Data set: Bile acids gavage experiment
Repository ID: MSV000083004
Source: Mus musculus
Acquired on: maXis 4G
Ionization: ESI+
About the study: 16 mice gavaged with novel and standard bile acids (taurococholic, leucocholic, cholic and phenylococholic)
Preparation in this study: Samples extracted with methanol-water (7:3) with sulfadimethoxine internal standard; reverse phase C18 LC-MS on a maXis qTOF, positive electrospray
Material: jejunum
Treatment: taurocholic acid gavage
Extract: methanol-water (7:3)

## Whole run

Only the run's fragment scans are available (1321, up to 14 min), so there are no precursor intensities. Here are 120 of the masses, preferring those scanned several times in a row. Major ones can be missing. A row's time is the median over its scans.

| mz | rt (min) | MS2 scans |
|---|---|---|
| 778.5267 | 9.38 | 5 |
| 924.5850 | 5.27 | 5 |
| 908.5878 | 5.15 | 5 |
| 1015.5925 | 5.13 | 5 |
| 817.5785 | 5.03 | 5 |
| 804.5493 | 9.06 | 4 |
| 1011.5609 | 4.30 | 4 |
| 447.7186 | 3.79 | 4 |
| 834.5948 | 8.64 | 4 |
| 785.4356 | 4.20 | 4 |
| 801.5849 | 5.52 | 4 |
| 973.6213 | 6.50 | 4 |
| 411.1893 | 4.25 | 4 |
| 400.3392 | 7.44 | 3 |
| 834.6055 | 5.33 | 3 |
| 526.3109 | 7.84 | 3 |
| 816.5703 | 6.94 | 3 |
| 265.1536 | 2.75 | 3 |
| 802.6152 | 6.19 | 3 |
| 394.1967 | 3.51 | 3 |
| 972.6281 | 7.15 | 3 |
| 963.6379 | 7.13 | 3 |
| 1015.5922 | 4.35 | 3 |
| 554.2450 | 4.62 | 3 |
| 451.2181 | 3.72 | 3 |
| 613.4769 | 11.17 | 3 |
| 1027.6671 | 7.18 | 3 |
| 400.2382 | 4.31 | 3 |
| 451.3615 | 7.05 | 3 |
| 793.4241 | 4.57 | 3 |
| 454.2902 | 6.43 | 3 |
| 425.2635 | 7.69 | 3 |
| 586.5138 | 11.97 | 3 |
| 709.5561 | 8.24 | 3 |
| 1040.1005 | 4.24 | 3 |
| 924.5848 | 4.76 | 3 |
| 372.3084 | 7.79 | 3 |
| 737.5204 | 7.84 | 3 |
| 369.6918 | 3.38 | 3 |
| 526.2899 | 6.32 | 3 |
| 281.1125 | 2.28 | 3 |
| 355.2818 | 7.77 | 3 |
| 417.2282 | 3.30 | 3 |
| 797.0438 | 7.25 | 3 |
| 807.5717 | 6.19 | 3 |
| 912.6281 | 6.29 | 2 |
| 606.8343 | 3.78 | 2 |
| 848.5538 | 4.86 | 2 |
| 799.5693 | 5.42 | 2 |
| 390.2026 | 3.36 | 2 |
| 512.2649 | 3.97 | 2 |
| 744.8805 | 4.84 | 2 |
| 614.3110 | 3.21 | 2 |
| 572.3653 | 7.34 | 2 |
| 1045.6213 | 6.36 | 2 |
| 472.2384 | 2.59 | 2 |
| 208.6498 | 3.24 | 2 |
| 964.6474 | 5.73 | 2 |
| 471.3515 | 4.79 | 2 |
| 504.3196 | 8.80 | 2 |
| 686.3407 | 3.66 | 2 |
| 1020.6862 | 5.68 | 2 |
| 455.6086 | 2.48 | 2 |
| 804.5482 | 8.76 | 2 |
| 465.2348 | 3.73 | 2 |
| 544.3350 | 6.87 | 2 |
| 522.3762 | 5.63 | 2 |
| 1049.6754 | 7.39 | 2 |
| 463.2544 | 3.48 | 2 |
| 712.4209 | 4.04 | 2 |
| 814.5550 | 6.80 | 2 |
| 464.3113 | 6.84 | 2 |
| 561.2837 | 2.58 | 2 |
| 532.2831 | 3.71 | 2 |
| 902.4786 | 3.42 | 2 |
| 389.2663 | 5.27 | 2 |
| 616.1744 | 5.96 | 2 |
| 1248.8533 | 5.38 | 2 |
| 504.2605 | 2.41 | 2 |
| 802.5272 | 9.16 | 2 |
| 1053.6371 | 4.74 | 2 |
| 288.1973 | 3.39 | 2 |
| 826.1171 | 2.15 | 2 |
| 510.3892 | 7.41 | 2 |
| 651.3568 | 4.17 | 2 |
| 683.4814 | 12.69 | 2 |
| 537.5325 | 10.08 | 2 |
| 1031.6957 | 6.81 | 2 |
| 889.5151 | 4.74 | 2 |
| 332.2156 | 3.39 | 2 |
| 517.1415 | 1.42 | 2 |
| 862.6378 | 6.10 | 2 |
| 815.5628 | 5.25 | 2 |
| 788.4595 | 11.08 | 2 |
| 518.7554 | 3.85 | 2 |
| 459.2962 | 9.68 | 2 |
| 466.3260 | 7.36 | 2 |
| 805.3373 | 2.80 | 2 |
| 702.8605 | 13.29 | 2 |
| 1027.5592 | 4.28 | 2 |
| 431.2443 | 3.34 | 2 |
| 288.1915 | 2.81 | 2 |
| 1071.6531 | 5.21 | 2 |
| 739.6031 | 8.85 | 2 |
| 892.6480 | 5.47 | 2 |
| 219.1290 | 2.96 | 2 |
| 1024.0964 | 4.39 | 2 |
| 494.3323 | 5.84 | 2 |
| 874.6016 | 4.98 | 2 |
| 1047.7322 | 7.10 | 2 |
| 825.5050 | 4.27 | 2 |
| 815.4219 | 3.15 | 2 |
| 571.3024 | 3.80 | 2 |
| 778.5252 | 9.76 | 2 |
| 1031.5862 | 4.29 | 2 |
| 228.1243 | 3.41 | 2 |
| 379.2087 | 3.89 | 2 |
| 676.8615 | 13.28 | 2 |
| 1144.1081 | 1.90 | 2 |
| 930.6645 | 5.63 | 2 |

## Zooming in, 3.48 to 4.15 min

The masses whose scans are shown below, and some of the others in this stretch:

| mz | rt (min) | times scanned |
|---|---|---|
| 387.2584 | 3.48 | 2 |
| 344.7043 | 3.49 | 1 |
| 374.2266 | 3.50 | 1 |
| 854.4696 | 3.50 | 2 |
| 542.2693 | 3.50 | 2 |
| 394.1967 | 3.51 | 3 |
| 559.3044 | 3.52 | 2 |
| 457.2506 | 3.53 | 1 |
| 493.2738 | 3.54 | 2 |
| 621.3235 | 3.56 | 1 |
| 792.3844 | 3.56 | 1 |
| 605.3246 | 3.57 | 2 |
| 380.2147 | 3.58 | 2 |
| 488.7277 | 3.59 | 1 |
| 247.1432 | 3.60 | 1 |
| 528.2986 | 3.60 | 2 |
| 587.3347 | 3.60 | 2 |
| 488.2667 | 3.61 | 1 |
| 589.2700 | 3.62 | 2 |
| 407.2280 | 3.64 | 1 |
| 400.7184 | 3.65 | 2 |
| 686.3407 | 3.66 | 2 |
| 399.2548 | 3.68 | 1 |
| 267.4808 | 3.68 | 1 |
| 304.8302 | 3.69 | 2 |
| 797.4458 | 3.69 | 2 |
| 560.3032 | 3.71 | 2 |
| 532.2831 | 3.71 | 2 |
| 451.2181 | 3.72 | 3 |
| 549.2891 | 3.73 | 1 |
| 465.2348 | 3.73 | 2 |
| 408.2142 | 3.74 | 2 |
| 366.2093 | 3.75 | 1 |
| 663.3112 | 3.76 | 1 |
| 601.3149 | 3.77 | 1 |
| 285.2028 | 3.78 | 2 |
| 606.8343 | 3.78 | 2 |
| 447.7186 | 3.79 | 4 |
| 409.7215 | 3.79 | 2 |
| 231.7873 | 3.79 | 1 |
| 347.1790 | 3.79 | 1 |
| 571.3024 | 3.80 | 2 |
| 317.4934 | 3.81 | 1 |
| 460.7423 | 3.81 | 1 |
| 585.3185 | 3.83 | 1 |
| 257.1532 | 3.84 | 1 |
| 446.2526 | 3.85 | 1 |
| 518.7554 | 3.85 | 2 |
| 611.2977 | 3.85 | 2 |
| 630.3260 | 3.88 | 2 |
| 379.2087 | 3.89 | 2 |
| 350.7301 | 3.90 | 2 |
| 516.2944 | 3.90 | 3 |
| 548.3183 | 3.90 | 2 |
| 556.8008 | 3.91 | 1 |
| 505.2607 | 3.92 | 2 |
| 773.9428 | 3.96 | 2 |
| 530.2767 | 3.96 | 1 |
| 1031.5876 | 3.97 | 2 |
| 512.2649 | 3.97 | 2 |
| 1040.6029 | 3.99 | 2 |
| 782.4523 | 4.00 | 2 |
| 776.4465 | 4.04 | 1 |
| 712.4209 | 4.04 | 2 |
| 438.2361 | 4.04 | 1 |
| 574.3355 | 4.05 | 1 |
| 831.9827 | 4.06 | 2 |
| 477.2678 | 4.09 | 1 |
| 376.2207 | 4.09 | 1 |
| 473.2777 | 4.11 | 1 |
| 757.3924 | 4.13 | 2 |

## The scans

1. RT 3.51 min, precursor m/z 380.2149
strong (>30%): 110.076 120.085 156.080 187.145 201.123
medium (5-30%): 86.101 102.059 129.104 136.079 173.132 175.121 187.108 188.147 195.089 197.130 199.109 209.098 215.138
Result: Composition C19H30N3O5+; not identified further. A better scan would help confirm this.

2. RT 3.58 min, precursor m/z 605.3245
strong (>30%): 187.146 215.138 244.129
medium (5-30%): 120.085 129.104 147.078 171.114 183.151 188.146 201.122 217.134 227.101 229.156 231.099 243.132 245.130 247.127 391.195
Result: Likely formula C29H44N6O8 ([M+H]+, ion C29H45N6O8+). Class: Polypeptides.
Fragment ions:
391.195 C14H27N6O7+
244.129 C10H18N3O4+
231.099 C10H11N6O+
229.156 C11H21N2O3+
217.134 C13H17N2O+
171.114 C8H15N2O2+

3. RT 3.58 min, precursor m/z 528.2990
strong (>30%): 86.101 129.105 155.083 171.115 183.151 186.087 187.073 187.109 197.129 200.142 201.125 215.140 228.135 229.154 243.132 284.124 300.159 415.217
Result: Ion formula probably C24H42N5O8+. Another ion of the same compound would help confirm this.
Fragment ions:
300.159 C15H24O6+•
284.124 C12H18N3O5+
243.132 C9H17N5O3+•
228.135 C10H18N3O3+
215.140 C10H19N2O3+
197.129 C10H17N2O2+
187.073 C10H9N3O+•
155.083 C7H11N2O2+

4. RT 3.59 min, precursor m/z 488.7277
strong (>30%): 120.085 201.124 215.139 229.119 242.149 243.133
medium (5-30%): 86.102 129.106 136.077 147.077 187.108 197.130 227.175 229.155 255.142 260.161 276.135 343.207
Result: Low-mass fragments fit 147.077 C5H11N2O3+.

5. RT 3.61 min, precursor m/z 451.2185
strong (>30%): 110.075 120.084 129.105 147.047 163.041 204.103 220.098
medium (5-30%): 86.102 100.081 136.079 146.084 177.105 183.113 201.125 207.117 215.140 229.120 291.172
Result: Ion formula probably C21H31N4O7+. A better scan would help confirm this. Much of the strong signal is not assigned to this ion.

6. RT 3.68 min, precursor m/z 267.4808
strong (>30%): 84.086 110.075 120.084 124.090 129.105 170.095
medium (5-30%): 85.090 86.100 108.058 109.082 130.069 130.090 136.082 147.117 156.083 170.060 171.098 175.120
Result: Not annotated.

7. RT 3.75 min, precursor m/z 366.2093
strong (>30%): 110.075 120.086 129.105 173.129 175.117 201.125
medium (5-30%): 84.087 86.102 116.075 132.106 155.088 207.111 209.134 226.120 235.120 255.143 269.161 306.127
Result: No confident match or formula.

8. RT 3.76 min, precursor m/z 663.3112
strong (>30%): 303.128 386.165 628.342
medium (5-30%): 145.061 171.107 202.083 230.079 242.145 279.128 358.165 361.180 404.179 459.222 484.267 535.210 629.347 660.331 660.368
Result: Low-mass fragments fit 145.061 C5H9N2O3+.

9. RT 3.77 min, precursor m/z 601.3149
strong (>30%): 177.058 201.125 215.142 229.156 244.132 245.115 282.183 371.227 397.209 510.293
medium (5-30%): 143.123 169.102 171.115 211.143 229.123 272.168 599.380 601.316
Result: Low-mass fragments fit 169.102 C13H13+.

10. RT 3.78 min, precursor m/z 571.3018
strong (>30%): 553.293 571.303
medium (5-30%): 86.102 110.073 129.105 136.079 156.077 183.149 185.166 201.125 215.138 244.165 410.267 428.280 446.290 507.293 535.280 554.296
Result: Ion formula probably C28H47N2O8S+.
Fragment ions:
571.303 C28H47N2O8S+ precursor
553.293 C28H45N2O7S+ loss of H2O
446.290 C26H40NO5+
428.280 C26H38NO4+
410.267 C23H38O6+•
215.138 C10H19N2O3+
183.149 C10H19N2O+
136.079 C5H14NOS+

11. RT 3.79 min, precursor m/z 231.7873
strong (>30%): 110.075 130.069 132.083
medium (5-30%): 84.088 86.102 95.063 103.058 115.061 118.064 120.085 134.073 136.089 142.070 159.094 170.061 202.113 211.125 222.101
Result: No confident match or formula.

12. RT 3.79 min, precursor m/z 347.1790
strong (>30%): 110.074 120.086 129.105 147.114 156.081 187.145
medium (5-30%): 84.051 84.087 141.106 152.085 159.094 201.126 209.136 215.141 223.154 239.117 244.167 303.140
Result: Low-mass fragments fit 156.081 C11H10N+.

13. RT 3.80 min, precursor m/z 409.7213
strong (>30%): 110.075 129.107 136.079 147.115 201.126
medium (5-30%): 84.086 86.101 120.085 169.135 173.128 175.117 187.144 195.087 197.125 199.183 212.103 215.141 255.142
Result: Unassigned.

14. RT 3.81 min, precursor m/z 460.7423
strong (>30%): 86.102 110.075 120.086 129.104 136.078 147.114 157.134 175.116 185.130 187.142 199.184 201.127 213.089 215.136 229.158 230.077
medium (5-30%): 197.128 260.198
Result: Low-mass fragments fit 157.134 C8H17N2O+.

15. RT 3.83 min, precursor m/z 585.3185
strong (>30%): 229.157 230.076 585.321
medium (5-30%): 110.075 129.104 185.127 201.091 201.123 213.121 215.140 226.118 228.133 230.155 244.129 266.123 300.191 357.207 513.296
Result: Unassigned.

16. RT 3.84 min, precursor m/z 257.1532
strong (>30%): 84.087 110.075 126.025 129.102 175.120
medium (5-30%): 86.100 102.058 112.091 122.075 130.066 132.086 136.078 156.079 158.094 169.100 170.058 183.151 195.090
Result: No annotation.

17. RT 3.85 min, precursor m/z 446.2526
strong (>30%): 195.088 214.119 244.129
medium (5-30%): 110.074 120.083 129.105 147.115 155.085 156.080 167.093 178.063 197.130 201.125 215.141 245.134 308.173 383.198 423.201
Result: Ion formula probably C25H36NO6+. The call may need more than this one scan.

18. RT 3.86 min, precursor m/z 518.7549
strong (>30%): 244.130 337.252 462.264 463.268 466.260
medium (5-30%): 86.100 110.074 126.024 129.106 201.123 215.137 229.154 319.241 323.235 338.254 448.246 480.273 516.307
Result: Not annotated.

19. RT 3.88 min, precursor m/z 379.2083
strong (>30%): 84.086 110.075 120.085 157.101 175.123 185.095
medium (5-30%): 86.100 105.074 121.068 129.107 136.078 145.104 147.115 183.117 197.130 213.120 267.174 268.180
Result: Ion formula probably C21H31O6+. A better scan would help confirm this. Much of the strong signal is not assigned to this ion.

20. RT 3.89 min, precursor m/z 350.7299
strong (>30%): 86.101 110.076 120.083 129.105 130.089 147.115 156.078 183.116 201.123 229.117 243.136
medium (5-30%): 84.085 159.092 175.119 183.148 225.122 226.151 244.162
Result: No annotation.

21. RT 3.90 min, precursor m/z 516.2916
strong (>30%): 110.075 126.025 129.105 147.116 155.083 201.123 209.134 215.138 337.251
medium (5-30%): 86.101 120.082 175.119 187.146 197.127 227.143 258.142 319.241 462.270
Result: Low-mass fragments fit 147.116 C11H15+.

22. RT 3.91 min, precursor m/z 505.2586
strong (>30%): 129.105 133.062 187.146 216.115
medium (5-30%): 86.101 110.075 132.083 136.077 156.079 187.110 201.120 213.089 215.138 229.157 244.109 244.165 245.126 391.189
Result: No annotation.

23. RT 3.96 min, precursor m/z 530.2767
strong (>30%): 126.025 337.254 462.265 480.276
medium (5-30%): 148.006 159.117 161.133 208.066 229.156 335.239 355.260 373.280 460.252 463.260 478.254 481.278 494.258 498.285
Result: Ion formula probably C26H44NO8S+.

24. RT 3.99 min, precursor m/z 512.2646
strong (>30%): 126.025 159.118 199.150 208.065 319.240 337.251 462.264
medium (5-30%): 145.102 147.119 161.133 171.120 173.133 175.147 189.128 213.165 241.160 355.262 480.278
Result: Ion formula probably C26H42NO7S+. Another ion of the same compound would help confirm this.

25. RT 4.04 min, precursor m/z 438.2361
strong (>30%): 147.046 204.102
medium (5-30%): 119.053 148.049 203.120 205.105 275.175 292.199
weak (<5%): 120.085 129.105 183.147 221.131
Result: Composition C25H32N3O4+; not identified further. A better scan would help confirm this. Much of the strong signal is not assigned to this ion.

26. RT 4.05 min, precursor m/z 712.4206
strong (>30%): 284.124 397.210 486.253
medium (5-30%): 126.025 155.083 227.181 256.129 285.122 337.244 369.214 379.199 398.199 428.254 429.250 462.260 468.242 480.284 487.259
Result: Likely formula C33H57N7O10 ([M+H]+, ion C33H58N7O10+).
Fragment ions:
486.253 C16H36N7O10+
468.242 C16H34N7O9+
462.260 C24H36N3O6+
398.199 C12H28N7O8+
337.244 C14H33N4O5+
284.124 C12H18N3O5+
256.129 C11H18N3O4+
227.181 C17H23+

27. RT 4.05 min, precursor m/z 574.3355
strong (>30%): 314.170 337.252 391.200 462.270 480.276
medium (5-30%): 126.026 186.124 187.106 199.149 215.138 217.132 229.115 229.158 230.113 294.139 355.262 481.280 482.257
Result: Ion formula probably C29H52NO8S+. A better scan would help confirm this.

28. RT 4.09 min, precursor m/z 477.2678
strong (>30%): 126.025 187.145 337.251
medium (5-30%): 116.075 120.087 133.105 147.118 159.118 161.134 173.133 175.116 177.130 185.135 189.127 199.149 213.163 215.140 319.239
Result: Composition C24H37N4O6+; not identified further. A better scan would help confirm this.

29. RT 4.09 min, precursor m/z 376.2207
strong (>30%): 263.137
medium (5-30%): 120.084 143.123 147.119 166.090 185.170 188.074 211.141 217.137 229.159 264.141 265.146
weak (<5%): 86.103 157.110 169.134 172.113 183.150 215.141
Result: Ion formula probably C20H30N3O4+.

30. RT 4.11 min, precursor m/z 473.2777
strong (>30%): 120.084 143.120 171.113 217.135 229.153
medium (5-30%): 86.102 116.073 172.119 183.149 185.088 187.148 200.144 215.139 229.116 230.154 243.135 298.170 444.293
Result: Unknown.

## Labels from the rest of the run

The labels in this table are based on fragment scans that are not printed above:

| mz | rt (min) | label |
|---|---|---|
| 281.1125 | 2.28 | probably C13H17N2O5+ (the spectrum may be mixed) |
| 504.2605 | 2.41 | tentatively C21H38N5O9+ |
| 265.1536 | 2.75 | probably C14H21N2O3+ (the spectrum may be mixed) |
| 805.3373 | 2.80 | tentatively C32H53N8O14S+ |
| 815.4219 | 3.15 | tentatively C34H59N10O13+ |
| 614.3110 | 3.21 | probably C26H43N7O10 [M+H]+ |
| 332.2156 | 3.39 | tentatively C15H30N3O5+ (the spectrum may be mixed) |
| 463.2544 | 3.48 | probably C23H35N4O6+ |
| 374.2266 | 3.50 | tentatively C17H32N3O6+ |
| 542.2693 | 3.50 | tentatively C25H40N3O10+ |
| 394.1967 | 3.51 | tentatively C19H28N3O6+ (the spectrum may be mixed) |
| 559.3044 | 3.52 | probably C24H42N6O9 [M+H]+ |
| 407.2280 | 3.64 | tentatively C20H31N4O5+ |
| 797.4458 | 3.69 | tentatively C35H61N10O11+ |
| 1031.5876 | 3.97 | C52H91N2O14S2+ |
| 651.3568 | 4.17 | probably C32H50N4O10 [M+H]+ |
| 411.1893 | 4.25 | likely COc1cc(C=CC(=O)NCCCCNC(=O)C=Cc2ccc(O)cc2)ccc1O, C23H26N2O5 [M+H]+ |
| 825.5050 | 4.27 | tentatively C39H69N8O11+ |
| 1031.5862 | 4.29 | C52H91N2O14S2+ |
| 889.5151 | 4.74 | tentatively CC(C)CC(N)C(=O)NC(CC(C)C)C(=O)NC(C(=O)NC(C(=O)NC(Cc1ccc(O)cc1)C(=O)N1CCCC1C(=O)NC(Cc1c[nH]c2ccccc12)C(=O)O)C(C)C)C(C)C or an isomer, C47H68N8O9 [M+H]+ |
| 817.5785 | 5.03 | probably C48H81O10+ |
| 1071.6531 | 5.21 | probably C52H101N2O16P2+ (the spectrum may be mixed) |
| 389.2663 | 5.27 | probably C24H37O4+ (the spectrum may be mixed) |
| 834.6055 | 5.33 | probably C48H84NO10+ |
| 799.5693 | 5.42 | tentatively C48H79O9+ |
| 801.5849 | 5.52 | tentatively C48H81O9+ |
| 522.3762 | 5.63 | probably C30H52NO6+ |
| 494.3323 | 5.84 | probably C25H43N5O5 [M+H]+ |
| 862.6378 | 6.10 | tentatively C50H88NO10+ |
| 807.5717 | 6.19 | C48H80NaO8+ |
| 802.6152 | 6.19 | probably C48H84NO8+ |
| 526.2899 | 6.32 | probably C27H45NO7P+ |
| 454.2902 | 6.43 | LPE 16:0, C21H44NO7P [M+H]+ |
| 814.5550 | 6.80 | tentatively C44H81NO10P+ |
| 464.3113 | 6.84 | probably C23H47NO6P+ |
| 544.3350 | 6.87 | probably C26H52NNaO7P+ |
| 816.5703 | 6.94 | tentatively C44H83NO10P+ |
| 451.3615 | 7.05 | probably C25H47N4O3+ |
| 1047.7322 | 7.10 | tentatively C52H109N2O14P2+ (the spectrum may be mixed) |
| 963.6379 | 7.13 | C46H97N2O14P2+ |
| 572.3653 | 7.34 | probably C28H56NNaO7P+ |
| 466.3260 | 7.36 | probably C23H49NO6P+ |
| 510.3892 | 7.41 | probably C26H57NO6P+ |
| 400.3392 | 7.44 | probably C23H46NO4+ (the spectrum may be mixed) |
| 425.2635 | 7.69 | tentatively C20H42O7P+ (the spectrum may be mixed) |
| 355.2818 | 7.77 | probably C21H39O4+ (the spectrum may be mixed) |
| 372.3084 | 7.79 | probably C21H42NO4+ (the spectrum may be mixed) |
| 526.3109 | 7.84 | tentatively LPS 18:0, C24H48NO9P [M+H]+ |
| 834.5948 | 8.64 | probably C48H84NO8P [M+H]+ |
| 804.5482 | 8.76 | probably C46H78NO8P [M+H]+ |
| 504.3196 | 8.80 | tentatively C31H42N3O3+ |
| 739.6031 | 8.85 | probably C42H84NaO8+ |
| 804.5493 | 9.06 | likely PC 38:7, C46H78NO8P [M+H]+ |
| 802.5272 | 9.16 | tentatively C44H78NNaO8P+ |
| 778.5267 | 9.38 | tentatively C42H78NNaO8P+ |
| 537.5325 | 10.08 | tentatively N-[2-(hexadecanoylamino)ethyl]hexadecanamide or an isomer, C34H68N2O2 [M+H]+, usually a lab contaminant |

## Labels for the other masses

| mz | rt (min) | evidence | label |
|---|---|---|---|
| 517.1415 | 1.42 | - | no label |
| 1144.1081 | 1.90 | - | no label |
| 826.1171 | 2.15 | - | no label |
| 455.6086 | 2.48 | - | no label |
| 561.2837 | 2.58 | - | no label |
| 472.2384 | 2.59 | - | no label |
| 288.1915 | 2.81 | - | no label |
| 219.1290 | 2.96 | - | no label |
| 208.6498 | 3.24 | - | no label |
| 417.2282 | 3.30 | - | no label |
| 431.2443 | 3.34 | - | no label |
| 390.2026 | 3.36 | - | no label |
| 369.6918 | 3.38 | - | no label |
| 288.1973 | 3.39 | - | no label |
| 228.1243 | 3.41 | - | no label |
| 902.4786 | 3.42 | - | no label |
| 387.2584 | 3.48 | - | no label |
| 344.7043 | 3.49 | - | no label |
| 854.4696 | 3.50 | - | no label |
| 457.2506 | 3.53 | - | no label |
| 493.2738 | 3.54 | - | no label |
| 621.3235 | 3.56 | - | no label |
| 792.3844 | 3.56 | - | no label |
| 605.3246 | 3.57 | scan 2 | probably C29H44N6O8 [M+H]+ |
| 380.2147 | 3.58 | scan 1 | probably C19H30N3O5+ |
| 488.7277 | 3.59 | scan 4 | no label |
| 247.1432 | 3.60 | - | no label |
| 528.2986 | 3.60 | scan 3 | tentatively C24H42N5O8+ |
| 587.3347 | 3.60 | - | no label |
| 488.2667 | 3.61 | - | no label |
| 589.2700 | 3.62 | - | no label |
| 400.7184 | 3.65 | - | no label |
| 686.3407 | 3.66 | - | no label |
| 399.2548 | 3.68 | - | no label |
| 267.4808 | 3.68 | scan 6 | no label |
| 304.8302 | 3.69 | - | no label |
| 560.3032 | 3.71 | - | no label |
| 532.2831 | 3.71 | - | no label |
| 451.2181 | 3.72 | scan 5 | tentatively C21H31N4O7+ (the spectrum may be mixed) |
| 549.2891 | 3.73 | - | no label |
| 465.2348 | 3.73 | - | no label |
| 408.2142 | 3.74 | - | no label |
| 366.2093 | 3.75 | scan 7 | no label |
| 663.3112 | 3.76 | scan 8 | no label |
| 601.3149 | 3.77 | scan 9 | no label |
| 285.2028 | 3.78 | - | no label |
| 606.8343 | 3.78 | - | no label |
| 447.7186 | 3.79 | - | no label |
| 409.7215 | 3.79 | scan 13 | no label |
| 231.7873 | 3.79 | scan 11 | no label |
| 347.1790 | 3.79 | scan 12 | no label |
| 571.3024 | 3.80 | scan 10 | tentatively C28H47N2O8S+ |
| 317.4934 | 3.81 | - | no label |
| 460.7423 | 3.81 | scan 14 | no label |
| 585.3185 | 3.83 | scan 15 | no label |
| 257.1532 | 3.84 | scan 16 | no label |
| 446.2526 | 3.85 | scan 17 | tentatively C25H36NO6+ |
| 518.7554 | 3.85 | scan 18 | no label |
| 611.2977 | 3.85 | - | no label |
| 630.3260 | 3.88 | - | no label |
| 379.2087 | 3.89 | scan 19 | tentatively C21H31O6+ (the spectrum may be mixed) |
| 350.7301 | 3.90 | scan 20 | no label |
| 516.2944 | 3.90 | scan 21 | no label |
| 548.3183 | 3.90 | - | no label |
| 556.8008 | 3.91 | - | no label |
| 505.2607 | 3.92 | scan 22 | no label |
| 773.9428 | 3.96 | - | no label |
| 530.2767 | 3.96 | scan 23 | tentatively C26H44NO8S+ |
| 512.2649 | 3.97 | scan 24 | tentatively C26H42NO7S+ |
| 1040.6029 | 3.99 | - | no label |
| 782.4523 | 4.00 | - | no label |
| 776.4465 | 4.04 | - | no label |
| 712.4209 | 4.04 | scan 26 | probably C33H57N7O10 [M+H]+ |
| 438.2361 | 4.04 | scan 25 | probably C25H32N3O4+ (the spectrum may be mixed) |
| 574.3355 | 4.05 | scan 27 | tentatively C29H52NO8S+ |
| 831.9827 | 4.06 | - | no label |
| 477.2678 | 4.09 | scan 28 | probably C24H37N4O6+ |
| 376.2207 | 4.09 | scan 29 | tentatively C20H30N3O4+ |
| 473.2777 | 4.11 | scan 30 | no label |
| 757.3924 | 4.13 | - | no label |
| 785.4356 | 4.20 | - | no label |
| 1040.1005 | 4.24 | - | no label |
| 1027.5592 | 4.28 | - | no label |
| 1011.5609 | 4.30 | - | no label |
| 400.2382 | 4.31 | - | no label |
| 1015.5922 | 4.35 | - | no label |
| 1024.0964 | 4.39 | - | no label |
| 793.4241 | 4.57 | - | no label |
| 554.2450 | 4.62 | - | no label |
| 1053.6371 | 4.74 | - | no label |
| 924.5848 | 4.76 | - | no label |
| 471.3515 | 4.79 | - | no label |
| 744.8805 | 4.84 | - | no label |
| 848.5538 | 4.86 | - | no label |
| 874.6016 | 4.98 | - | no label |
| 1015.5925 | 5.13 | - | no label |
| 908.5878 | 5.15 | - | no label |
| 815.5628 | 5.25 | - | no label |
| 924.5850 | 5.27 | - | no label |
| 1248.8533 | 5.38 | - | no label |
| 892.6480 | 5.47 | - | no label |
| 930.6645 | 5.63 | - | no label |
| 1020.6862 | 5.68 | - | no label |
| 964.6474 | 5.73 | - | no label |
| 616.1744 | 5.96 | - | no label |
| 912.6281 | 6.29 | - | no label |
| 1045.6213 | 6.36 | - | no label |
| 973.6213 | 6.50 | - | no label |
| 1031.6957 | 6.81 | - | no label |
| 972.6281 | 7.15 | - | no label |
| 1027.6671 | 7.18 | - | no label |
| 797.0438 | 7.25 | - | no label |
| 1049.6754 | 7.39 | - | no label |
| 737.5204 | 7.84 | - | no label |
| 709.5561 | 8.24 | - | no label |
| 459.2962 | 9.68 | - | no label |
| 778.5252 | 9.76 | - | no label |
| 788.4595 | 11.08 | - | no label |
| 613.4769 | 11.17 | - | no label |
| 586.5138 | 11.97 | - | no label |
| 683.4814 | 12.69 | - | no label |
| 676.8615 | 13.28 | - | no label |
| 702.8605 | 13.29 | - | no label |